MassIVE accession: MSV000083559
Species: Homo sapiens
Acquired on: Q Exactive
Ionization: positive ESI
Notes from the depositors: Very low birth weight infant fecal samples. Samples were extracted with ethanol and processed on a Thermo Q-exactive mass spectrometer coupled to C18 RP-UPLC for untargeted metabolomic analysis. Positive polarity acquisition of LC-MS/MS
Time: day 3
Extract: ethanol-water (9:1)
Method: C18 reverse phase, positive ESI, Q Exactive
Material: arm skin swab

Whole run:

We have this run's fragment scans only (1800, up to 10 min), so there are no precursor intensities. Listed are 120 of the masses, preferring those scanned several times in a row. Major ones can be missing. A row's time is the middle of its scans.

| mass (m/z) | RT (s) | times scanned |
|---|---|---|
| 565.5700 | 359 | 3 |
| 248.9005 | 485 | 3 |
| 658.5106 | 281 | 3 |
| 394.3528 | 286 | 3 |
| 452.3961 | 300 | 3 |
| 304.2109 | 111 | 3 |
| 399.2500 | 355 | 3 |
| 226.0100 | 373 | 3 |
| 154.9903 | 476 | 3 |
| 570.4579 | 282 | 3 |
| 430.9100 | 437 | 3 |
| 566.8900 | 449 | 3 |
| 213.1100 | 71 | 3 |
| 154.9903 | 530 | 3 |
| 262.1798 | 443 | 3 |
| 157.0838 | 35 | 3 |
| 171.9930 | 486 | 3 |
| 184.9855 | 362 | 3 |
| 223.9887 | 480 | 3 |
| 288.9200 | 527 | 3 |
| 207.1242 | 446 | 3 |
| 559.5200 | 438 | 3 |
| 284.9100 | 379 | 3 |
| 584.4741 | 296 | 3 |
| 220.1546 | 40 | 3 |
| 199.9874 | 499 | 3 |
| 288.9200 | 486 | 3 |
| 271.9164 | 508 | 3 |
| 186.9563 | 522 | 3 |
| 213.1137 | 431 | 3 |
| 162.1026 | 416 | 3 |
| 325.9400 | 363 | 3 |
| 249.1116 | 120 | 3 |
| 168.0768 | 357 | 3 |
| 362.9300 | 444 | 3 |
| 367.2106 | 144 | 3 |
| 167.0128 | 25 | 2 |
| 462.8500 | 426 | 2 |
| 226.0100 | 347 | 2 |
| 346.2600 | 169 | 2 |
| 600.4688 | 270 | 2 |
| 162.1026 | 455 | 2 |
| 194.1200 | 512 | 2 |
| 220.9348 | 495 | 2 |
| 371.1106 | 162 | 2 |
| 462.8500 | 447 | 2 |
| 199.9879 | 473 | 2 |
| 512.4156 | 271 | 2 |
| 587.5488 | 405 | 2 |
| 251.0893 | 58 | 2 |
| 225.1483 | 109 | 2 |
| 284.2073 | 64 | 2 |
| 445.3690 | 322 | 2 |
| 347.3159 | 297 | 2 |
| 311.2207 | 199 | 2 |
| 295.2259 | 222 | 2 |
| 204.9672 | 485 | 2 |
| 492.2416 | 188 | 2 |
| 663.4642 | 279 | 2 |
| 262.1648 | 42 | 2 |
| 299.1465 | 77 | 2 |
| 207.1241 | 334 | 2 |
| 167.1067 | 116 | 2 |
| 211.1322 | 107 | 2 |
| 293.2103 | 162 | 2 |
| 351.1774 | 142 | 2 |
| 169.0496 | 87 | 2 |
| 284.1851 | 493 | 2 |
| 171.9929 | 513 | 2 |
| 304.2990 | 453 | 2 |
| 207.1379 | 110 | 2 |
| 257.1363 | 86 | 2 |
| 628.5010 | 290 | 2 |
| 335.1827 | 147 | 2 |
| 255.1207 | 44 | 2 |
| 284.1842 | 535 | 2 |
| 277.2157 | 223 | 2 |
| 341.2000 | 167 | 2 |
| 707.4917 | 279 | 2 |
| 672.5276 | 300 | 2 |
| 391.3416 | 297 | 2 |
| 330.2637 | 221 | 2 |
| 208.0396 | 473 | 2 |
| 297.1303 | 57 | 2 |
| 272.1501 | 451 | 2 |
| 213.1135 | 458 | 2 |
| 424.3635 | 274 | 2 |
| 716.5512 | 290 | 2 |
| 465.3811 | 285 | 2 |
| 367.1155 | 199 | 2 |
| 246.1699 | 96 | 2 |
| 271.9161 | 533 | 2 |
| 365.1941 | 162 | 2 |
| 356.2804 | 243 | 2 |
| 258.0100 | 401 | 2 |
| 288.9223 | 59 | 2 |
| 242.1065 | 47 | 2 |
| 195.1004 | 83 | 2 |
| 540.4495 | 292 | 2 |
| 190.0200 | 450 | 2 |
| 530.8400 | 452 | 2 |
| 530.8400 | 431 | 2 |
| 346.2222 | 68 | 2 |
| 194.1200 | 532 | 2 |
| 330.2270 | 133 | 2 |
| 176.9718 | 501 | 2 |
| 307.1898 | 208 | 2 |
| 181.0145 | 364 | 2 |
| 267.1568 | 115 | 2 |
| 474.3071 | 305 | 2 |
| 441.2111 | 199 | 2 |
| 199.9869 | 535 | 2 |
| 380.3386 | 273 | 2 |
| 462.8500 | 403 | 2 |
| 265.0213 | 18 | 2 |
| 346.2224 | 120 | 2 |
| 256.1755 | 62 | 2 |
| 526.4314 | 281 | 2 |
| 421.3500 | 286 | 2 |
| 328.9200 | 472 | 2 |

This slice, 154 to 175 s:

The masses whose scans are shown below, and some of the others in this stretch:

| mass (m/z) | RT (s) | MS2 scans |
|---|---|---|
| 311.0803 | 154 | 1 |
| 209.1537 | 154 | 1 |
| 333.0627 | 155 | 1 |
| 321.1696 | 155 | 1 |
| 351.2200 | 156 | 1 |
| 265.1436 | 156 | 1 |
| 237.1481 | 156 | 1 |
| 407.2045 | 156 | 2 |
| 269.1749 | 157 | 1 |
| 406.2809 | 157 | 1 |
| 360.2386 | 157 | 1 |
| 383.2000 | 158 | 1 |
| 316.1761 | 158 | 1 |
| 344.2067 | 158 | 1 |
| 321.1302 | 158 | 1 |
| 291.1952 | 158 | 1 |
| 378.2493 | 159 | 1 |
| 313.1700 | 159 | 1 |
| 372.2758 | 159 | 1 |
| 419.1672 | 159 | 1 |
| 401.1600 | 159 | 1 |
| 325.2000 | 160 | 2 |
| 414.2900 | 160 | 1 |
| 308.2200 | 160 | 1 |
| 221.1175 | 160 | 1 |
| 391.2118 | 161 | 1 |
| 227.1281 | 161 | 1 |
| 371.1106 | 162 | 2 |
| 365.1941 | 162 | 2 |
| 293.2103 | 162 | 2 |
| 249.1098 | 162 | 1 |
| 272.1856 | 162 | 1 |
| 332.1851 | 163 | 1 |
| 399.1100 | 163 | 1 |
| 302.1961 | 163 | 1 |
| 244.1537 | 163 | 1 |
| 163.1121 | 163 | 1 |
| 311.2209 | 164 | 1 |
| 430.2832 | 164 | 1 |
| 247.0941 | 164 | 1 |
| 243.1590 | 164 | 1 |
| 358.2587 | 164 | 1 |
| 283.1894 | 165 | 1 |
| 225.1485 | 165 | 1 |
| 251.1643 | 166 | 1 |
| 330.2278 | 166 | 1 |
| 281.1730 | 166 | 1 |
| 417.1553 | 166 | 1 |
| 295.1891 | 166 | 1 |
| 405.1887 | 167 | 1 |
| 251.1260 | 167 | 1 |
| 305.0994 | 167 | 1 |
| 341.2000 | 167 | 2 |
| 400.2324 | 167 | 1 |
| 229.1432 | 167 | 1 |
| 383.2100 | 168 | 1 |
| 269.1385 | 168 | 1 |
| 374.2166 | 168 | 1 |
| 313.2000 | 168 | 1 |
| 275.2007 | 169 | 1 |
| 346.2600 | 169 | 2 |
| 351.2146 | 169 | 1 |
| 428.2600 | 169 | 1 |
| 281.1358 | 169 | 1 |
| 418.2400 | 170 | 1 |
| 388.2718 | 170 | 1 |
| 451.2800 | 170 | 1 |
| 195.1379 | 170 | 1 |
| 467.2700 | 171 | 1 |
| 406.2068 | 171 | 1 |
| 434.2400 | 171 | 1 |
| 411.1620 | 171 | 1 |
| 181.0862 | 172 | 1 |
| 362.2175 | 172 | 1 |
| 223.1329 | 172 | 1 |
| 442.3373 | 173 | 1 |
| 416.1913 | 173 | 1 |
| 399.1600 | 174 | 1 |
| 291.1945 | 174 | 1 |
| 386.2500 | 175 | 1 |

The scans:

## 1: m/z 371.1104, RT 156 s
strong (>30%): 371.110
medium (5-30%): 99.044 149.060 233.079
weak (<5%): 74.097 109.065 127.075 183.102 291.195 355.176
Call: C18H20NaO7+; most likely C18H20O7 as [M+Na]+. No structure assigned.
Peak assignments: 99.044 C5H7O2+; 109.065 C7H9O+; 127.075 C7H11O2+; 149.060 C9H9O2+; 183.102 C10H15O3+; 233.079 C11H14NaO4+; 371.110 precursor

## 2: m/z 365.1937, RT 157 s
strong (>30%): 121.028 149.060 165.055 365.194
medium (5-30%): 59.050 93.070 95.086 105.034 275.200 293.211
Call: Tentative composition C18H30NaO6+. This scan alone may not settle the call.
Peak assignments: 59.050 C3H7O+; 93.070 C7H9+; 95.086 C7H11+; 105.034 C7H5O+; 121.028 C7H5O2+; 149.060 C9H9O2+; 165.055 C9H9O3+; 365.194 precursor

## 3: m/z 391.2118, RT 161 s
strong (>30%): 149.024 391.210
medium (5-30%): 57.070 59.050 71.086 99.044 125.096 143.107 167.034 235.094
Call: C20H32NaO6+; most likely C20H32O6 as [M+Na]+. No structure assigned.
Peak assignments: 57.070 C4H9+; 59.050 C3H7O+; 71.086 C5H11+; 99.044 C5H7O2+; 125.096 C8H13O+; 143.107 C8H15O2+; 149.024 C8H5O3+; 167.034 C8H7O4+; 235.094 C11H16NaO4+; 391.210 precursor

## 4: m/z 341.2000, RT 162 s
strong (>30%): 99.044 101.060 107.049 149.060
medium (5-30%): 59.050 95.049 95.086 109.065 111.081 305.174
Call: Low-mass fragments fit 95.086 C7H11+, 59.050 C3H7O+. No formula scored well. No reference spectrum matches.

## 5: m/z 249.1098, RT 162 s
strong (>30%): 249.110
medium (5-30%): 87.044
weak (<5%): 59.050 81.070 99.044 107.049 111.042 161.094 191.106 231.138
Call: C12H18NaO4+; most likely C12H18O4 as [M+Na]+. No structure assigned.
Peak assignments: 59.050 C3H7O+; 81.070 C6H9+; 87.044 C4H7O2+; 99.044 C5H7O2+; 107.049 C7H7O+; 111.042 C4H8NaO2+; 161.094 C9H14NaO+ (loss of C3H4O3); 191.106 C12H15O2+; 249.110 precursor

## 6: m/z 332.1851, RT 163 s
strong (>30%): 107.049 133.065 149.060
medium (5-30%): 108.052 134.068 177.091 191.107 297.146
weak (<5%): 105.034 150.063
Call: C19H26NO4+; most likely C19H22O4 as [M+NH4]+. No structure assigned. Class: Diarylheptanoids.
Peak assignments: 107.049 C7H7O+; 133.065 C9H9O+; 149.060 C9H9O2+; 177.091 C11H13O2+; 191.107 C12H15O2+
Structure candidates for C19H22O4 [M+NH4]+, most likely first: Platyphyllonol, O=C(CCc1ccc(O)cc1)CC(O)CCc1ccc(O)cc1 0.10; O=C(CCc1cccc(O)c1)CC(O)CCc1ccc(O)cc1 (in silico) 0.07; not listed 0.83

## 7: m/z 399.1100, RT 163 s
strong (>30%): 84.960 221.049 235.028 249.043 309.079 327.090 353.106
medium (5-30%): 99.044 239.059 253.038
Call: Mass differences fit CH2O2 to 353.106. Tentative formulas, best first: C21H20ClN2O4+ 0.17. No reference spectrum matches.

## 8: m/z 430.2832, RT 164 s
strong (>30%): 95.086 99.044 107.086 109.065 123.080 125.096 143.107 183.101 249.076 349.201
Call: C22H40NO7+; most likely C22H36O7 as [M+NH4]+. No structure assigned. This scan alone may not settle the call.
Peak assignments: 95.086 C7H11+; 99.044 C5H7O2+; 107.086 C8H11+; 109.065 C7H9O+; 123.080 C8H11O+; 125.096 C8H13O+; 143.107 C8H15O2+; 183.101 C10H15O3+; 349.201 C20H29O5+

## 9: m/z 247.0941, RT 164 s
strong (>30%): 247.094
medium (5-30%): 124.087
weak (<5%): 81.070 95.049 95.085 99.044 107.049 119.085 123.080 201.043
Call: Tentative composition C12H16NaO4+.

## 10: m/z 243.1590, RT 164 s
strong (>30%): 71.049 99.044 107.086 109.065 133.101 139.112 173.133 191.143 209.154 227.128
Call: C13H23O4+; most likely C13H22O4 as [M+H]+. No structure assigned.
Peak assignments: 71.049 C4H7O+; 99.044 C5H7O2+; 107.086 C8H11+; 109.065 C7H9O+; 133.101 C10H13+; 139.112 C9H15O+; 227.128 C12H19O4+ (loss of CH4)

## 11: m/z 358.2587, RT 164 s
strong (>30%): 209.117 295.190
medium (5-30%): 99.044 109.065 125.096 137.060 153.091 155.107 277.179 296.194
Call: C19H36NO5+; most likely C19H32O5 as [M+NH4]+. No structure assigned. This scan alone may not settle the call.
Peak assignments: 99.044 C5H7O2+; 109.065 C7H9O+; 125.096 C8H13O+; 137.060 C8H9O2+; 153.091 C9H13O2+; 155.107 C9H15O2+; 277.179 C17H25O3+; 295.190 C17H27O4+

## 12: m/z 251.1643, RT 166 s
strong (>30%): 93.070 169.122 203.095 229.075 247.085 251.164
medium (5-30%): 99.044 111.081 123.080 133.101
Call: Tentative composition C15H23O3+.
Peak assignments: 93.070 C7H9+; 99.044 C5H7O2+; 111.081 C7H11O+; 123.080 C8H11O+; 133.101 C10H13+; 169.122 C10H17O2+ (loss of C5H6O); 251.164 precursor

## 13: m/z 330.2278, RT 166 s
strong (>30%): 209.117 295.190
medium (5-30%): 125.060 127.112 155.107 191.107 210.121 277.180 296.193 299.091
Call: C17H32NO5+; most likely C17H28O5 as [M+NH4]+. No structure assigned. Much of the strong signal is not assigned to this ion.

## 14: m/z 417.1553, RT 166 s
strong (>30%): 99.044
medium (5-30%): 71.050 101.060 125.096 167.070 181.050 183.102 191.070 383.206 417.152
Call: C22H25O8+; most likely C22H26O9 as [M+H-H2O]+. No structure assigned. This scan alone may not settle the call.
Peak assignments: 71.050 C4H7O+; 99.044 C5H7O2+; 101.060 C5H9O2+; 125.096 C8H13O+; 167.070 C9H11O3+; 181.050 C9H9O4+; 183.102 C10H15O3+; 191.070 C11H11O3+; 417.152 precursor
Structure candidates, most likely first: Ciwujiatone, COc1cc(C(=O)C2COC(c3cc(OC)c(O)c(OC)c3)C2CO)cc(OC)c1O as [M+H-H2O]+ 0.31; COc1cc(C2OCC3C(c4cc(OC)c(O)c(OC)c4)OCC23)cc(C=O)c1O as [M+H]+ 0.05; not listed 0.64

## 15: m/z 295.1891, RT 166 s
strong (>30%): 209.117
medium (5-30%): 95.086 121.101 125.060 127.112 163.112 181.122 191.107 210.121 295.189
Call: Appears at about the same time as scan 13, and the two masses fit one molecule, C17H28O5, as [M+NH4]+ there and [M+H-H2O]+ here. The ion is then C17H27O4+.
Peak assignments: 95.086 C7H11+; 121.101 C9H13+; 125.060 C7H9O2+; 127.112 C8H15O+; 163.112 C11H15O+; 181.122 C11H17O2+; 191.107 C12H15O2+; 209.117 C12H17O3+ (loss of C5H10O); 295.189 precursor

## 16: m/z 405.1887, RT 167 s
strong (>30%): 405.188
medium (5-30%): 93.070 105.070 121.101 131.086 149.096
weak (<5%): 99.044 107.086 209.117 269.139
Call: Tentative composition C22H29O7+. This scan alone may not settle the call.
Peak assignments: 93.070 C7H9+; 99.044 C5H7O2+; 105.070 C8H9+; 107.086 C8H11+; 121.101 C9H13+; 131.086 C10H11+; 149.096 C10H13O+; 209.117 C12H17O3+; 269.139 C14H21O5+; 405.188 precursor

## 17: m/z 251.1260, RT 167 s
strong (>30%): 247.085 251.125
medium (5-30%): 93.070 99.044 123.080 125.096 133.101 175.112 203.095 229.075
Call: C12H20NaO4+; most likely C12H20O4 as [M+Na]+. No structure assigned.
Peak assignments: 93.070 C7H9+; 99.044 C5H7O2+; 123.080 C8H11O+; 125.096 C8H13O+; 133.101 C10H13+; 175.112 C12H15O+; 251.125 precursor

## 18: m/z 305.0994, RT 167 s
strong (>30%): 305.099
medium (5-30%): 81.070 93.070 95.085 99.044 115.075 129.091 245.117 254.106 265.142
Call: C14H18NaO6+; most likely C14H18O6 as [M+Na]+. No structure assigned.
Peak assignments: 81.070 C6H9+; 93.070 C7H9+; 95.085 C7H11+; 99.044 C5H7O2+; 115.075 C6H11O2+; 129.091 C7H13O2+; 305.099 precursor

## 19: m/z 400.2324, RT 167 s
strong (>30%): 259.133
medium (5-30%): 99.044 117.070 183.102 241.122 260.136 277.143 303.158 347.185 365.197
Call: Tentative composition C20H34NO7+. This scan alone may not settle the call. Much of the strong signal is not assigned to this ion.

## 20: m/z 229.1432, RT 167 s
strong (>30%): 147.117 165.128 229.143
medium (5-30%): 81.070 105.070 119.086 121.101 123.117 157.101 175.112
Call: Appears at about the same time as scan 17, and together they fit one molecule, C12H20O4, as [M+Na]+ there and [M+H]+ here. Tentative: FA 12:2;O2 (C12H20O4, [M+H]+).
Peak assignments: 81.070 C6H9+; 105.070 C8H9+; 119.086 C9H11+; 121.101 C9H13+; 123.117 C9H15+; 147.117 C11H15+; 157.101 C12H13+; 165.128 C11H17O+ (loss of CH2O2 + H2O); 175.112 C12H15O+ (loss of 3 H2O); 229.143 precursor

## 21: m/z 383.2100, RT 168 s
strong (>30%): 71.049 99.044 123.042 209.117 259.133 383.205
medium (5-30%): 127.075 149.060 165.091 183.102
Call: No formula scored well. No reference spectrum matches.

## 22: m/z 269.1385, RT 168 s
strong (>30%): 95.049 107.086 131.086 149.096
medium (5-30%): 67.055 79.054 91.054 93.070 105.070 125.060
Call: C14H21O5+; most likely C14H20O5 as [M+H]+. No structure assigned.
Peak assignments: 67.055 C5H7+; 79.054 C6H7+; 91.054 C7H7+; 93.070 C7H9+; 95.049 C6H7O+; 105.070 C8H9+; 107.086 C8H11+; 125.060 C7H9O2+; 131.086 C10H11+; 149.096 C10H13O+

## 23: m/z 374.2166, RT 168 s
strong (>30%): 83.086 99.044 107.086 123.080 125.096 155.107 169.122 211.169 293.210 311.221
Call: Tentative composition C18H32NO7+.
Peak assignments: 83.086 C6H11+; 99.044 C5H7O2+; 107.086 C8H11+; 123.080 C8H11O+; 125.096 C8H13O+; 155.107 C9H15O2+; 169.122 C10H17O2+; 211.169 C13H23O2+

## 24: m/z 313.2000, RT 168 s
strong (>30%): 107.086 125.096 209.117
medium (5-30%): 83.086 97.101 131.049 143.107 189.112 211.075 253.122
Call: Appears at about the same time as scan 13, and together they fit one molecule, C17H28O5, as [M+NH4]+ there and [M+H]+ here. So this ion is probably C17H29O5+.
Peak assignments: 83.086 C6H11+; 97.101 C7H13+; 107.086 C8H11+; 125.096 C8H13O+; 131.049 C9H7O+; 143.107 C8H15O2+; 189.112 C9H17O4+; 209.117 C12H17O3+

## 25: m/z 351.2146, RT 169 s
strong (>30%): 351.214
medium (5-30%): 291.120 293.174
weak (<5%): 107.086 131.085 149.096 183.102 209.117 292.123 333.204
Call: Tentative composition C20H31O5+. This scan alone may not settle the call.
Peak assignments: 107.086 C8H11+; 131.085 C10H11+; 149.096 C10H13O+; 183.102 C10H15O3+; 209.117 C12H17O3+; 293.174 C17H25O4+ (loss of C3H6O); 333.204 C20H29O4+ (loss of H2O); 351.214 precursor

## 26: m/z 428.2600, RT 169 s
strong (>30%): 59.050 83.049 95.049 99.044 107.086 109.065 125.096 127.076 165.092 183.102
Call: Low-mass fragments fit 107.086 C8H11+, 59.050 C3H7O+. Tentative formulas, best first: C29H34NO2+ 0.23. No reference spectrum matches.

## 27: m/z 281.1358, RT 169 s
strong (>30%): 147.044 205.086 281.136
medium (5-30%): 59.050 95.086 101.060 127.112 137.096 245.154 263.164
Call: Tentative composition C13H22NaO5+. This ion alone may not settle the call.
Peak assignments: 59.050 C3H7O+; 95.086 C7H11+; 101.060 C5H9O2+; 127.112 C8H15O+; 137.096 C9H13O+; 147.044 C9H7O2+; 281.136 precursor

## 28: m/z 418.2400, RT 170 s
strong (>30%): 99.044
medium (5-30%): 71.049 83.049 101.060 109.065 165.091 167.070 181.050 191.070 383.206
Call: C20H36NO8+; most likely C20H32O8 as [M+NH4]+. No structure assigned.
Peak assignments: 71.049 C4H7O+; 83.049 C5H7O+; 99.044 C5H7O2+; 101.060 C5H9O2+; 109.065 C7H9O+; 165.091 C10H13O2+; 167.070 C9H11O3+; 181.050 C9H9O4+; 191.070 C11H11O3+; 383.206 C20H31O7+ (loss of H2O + NH3)

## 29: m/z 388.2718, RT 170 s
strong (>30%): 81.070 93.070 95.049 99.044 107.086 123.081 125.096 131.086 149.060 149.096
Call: Low-mass fragments fit 131.086 C10H11+, 107.086 C8H11+, 93.070 C7H9+, 81.070 C6H9+. No formula scored well. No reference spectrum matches.

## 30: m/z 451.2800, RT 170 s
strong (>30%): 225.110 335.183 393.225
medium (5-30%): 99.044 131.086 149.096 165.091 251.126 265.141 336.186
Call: Low-mass fragments fit 131.086 C10H11+. No formula scored well. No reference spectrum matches.

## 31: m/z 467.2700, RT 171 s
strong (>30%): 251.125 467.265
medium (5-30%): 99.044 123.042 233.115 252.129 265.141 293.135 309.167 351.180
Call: No formula scored well. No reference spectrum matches.

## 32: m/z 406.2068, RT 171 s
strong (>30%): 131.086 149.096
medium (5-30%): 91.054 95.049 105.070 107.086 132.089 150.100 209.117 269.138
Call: C18H32NO9+; most likely C18H28O9 as [M+NH4]+. No structure assigned.
Peak assignments: 91.054 C7H7+; 95.049 C6H7O+; 105.070 C8H9+; 107.086 C8H11+; 131.086 C10H11+; 149.096 C10H13O+; 209.117 C12H17O3+; 269.138 C14H21O5+
Structure candidates for C18H28O9 [M+NH4]+, most likely first: CC(=O)OCC(OC(C)=O)C1(C)CCC(C(C)(COC(C)=O)OC(C)=O)O1 0.11; not listed 0.89

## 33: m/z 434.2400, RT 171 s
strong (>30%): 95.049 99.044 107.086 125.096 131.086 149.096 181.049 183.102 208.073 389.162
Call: Tentative composition C20H36NO9+. This scan alone may not settle the call.
Peak assignments: 95.049 C6H7O+; 99.044 C5H7O2+; 107.086 C8H11+; 125.096 C8H13O+; 131.086 C10H11+; 149.096 C10H13O+; 181.049 C9H9O4+; 183.102 C10H15O3+; 208.073 C11H12O4+•

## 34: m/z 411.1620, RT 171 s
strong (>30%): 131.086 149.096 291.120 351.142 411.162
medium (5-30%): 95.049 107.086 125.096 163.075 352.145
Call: Appears at about the same time as scan 32, and the two masses fit one molecule, C18H28O9, as [M+NH4]+ there and [M+Na]+ here. The ion is then C18H28NaO9+.
Peak assignments: 95.049 C6H7O+; 107.086 C8H11+; 125.096 C8H13O+; 131.086 C10H11+; 149.096 C10H13O+; 163.075 C10H11O2+; 291.120 C14H20NaO5+; 351.142 C16H24NaO7+ (loss of C2H4O2); 411.162 precursor

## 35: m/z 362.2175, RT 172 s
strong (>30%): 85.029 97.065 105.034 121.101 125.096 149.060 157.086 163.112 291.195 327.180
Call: C17H32NO7+; most likely C17H28O7 as [M+NH4]+. No structure assigned. This scan alone may not settle the call.
Peak assignments: 85.029 C4H5O2+; 97.065 C6H9O+; 105.034 C7H5O+; 121.101 C9H13+; 125.096 C8H13O+; 149.060 C9H9O2+; 157.086 C8H13O3+; 163.112 C11H15O+; 327.180 C17H27O6+ (loss of H2O + NH3)
Structure candidates for C17H28O7 [M+NH4]+, most likely first: Monic acid A, CC(=CC(=O)O)CC1OCC(CC2OC2C(C)C(C)O)C(O)C1O 0.23; not listed 0.77

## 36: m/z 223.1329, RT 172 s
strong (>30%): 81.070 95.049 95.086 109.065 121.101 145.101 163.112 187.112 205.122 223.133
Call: Composition C13H19O3+; not identified further.
Peak assignments: 81.070 C6H9+; 95.049 C6H7O+; 95.086 C7H11+; 109.065 C7H9O+; 121.101 C9H13+; 145.101 C11H13+ (loss of C2H6O3); 163.112 C11H15O+ (loss of C2H4O2); 187.112 C13H15O+ (loss of 2 H2O); 205.122 C13H17O2+ (loss of H2O); 223.133 precursor

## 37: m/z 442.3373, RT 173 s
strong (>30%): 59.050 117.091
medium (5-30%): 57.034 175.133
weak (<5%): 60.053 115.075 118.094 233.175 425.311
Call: Likely PPG (7), CC(O)COC(C)COC(C)COC(C)COC(C)COC(C)COC(C)CO (C21H44O8, [M+NH4]+). Class: Organooxygen compounds.
Peak assignments: 57.034 C3H5O+; 59.050 C3H7O+; 117.091 C6H13O2+; 175.133 C9H19O3+; 233.175 C12H25O4+
Structure candidates for C21H44O8 [M+NH4]+, most likely first: PPG (7), CC(O)COC(C)COC(C)COC(C)COC(C)COC(C)COC(C)CO 0.86; CC(O)COCC(C)OCC(C)OCC(C)OCC(C)OCC(C)OCC(C)O 0.03; not listed 0.11

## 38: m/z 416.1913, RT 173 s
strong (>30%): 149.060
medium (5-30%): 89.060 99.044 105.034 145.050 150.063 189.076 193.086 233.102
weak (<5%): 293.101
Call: C19H30NO9+; most likely C19H26O9 as [M+NH4]+. No structure assigned.
Peak assignments: 89.060 C4H9O2+; 99.044 C5H7O2+; 105.034 C7H5O+; 145.050 C6H9O4+; 149.060 C9H9O2+; 189.076 C8H13O5+; 193.086 C11H13O3+; 233.102 C10H17O6+
Structure candidates for C19H26O9 [M+NH4]+, most likely first: O=C(CCC(=O)OCCOCCOC(=O)c1ccccc1)OCCOCCO (in silico) 0.21; not listed 0.79

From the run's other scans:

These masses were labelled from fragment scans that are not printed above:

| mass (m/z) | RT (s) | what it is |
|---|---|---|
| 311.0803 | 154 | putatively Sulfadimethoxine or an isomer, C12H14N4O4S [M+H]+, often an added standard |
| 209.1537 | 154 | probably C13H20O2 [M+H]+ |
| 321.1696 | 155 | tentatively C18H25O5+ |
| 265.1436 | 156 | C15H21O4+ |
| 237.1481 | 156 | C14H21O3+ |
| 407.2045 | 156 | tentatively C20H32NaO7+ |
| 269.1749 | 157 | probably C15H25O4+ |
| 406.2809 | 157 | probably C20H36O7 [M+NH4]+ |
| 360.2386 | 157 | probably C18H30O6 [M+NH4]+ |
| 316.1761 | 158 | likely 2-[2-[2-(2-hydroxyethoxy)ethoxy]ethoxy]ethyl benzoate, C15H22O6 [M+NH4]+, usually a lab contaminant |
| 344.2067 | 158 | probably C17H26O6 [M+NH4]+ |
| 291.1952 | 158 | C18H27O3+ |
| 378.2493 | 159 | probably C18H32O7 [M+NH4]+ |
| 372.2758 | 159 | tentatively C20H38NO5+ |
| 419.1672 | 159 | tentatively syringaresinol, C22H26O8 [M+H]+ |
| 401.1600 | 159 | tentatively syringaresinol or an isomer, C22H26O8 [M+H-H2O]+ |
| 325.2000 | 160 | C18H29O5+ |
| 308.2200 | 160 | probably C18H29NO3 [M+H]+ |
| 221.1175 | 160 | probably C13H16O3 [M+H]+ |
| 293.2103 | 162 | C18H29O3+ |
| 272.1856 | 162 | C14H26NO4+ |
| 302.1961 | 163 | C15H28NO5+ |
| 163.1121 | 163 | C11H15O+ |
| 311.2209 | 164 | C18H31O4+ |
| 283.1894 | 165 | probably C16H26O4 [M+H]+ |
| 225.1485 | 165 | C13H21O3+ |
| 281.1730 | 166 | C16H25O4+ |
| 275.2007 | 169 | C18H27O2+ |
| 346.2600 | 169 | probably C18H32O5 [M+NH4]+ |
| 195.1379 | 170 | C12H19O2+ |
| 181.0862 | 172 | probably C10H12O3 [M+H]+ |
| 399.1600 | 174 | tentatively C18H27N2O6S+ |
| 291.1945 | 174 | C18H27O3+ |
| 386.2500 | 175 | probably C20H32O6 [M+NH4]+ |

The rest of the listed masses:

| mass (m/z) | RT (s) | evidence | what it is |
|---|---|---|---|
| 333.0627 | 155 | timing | probably [M+Na]+ of the molecule that gives 311.0803 (putatively Sulfadimethoxine or an isomer), often an added standard |
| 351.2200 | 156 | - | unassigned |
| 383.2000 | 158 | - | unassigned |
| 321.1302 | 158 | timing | probably [M+Na]+ of the molecule that gives 316.1761 (C15H22O6), usually a lab contaminant |
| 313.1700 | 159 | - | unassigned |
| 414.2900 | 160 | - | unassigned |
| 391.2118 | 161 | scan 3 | probably C20H32O6 [M+Na]+ |
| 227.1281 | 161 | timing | probably [M+H]+ of the molecule that gives 249.1098 (C12H18O4) |
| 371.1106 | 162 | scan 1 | probably C18H20O7 [M+Na]+ |
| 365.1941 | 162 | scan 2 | tentatively C18H30NaO6+ |
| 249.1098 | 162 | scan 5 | probably C12H18O4 [M+Na]+ |
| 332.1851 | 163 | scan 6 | probably C19H22O4 [M+NH4]+ |
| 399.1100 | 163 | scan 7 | unassigned |
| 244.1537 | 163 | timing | probably [M+NH4]+ of the molecule that gives 249.1098 (C12H18O4) |
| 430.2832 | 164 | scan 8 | probably C22H36O7 [M+NH4]+ |
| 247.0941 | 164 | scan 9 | tentatively C12H16NaO4+ |
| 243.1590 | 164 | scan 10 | probably C13H22O4 [M+H]+ |
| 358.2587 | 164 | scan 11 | probably C19H32O5 [M+NH4]+ |
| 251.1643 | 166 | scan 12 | tentatively C15H23O3+ |
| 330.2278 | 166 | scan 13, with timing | probably [M+NH4]+ of the molecule that gives 313.2000 (C17H28O5) |
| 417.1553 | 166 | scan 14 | probably C22H26O9 [M+H-H2O]+ |
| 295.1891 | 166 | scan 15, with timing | probably [M+H-H2O]+ of the molecule that gives 313.2000 (C17H28O5) |
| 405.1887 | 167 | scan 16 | tentatively C22H29O7+ |
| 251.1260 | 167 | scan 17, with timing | probably [M+Na]+ of the molecule that gives 229.1432 (tentatively FA 12:2;O2 or an isomer) |
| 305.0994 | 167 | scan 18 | probably C14H18O6 [M+Na]+ |
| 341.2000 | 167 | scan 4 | unassigned |
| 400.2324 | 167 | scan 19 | tentatively C20H34NO7+ (the spectrum may be mixed) |
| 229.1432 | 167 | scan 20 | tentatively FA 12:2;O2 or an isomer, C12H20O4 [M+H]+ |
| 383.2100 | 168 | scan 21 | unassigned |
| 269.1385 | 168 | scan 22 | probably C14H20O5 [M+H]+ |
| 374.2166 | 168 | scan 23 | tentatively C18H32NO7+ |
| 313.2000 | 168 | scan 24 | probably C17H28O5 [M+H]+ |
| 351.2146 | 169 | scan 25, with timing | tentatively C20H31O5+, though it may just be [M+Na]+ of the molecule that gives 346.2600 (C18H32O5) |
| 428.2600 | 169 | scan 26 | unassigned |
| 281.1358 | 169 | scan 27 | tentatively C13H22NaO5+ |
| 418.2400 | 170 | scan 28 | probably C20H32O8 [M+NH4]+ |
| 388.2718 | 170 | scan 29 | unassigned |
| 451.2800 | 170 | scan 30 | unassigned |
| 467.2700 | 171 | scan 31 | unassigned |
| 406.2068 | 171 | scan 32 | probably C18H28O9 [M+NH4]+ |
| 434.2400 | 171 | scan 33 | tentatively C20H36NO9+ |
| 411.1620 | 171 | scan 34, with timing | probably [M+Na]+ of the molecule that gives 406.2068 (C18H28O9) |
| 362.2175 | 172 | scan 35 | probably C17H28O7 [M+NH4]+ |
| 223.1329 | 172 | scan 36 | C13H19O3+ |
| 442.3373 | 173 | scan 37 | likely PPG (7), C21H44O8 [M+NH4]+, usually a lab contaminant |
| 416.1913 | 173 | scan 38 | probably C19H26O9 [M+NH4]+ |

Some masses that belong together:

- At 154 s, 2 masses probably come from one molecule, putatively Sulfadimethoxine or an isomer (C12H14N4O4S), often an added standard: 311.0803 [M+H]+ and 333.0627 [M+Na]+.
- At 158 s, 2 masses probably come from one molecule, likely 2-[2-[2-(2-hydroxyethoxy)ethoxy]ethoxy]ethyl benzoate (C15H22O6), usually a lab contaminant: 316.1761 [M+NH4]+ and 321.1302 [M+Na]+.
- At 162 s, 3 masses probably come from one molecule, C12H18O4: 249.1098 [M+Na]+, 227.1281 [M+H]+ and 244.1537 [M+NH4]+.
- At 167 s, 2 masses probably come from one molecule, tentatively FA 12:2;O2 or an isomer (C12H20O4): 229.1432 [M+H]+ and 251.1260 [M+Na]+.
- At 168 s, 3 masses probably come from one molecule, C17H28O5: 313.2000 [M+H]+, 330.2278 [M+NH4]+ and 295.1891 [M+H-H2O]+.
- At 171 s, 2 masses probably come from one molecule, C18H28O9: 406.2068 [M+NH4]+ and 411.1620 [M+Na]+.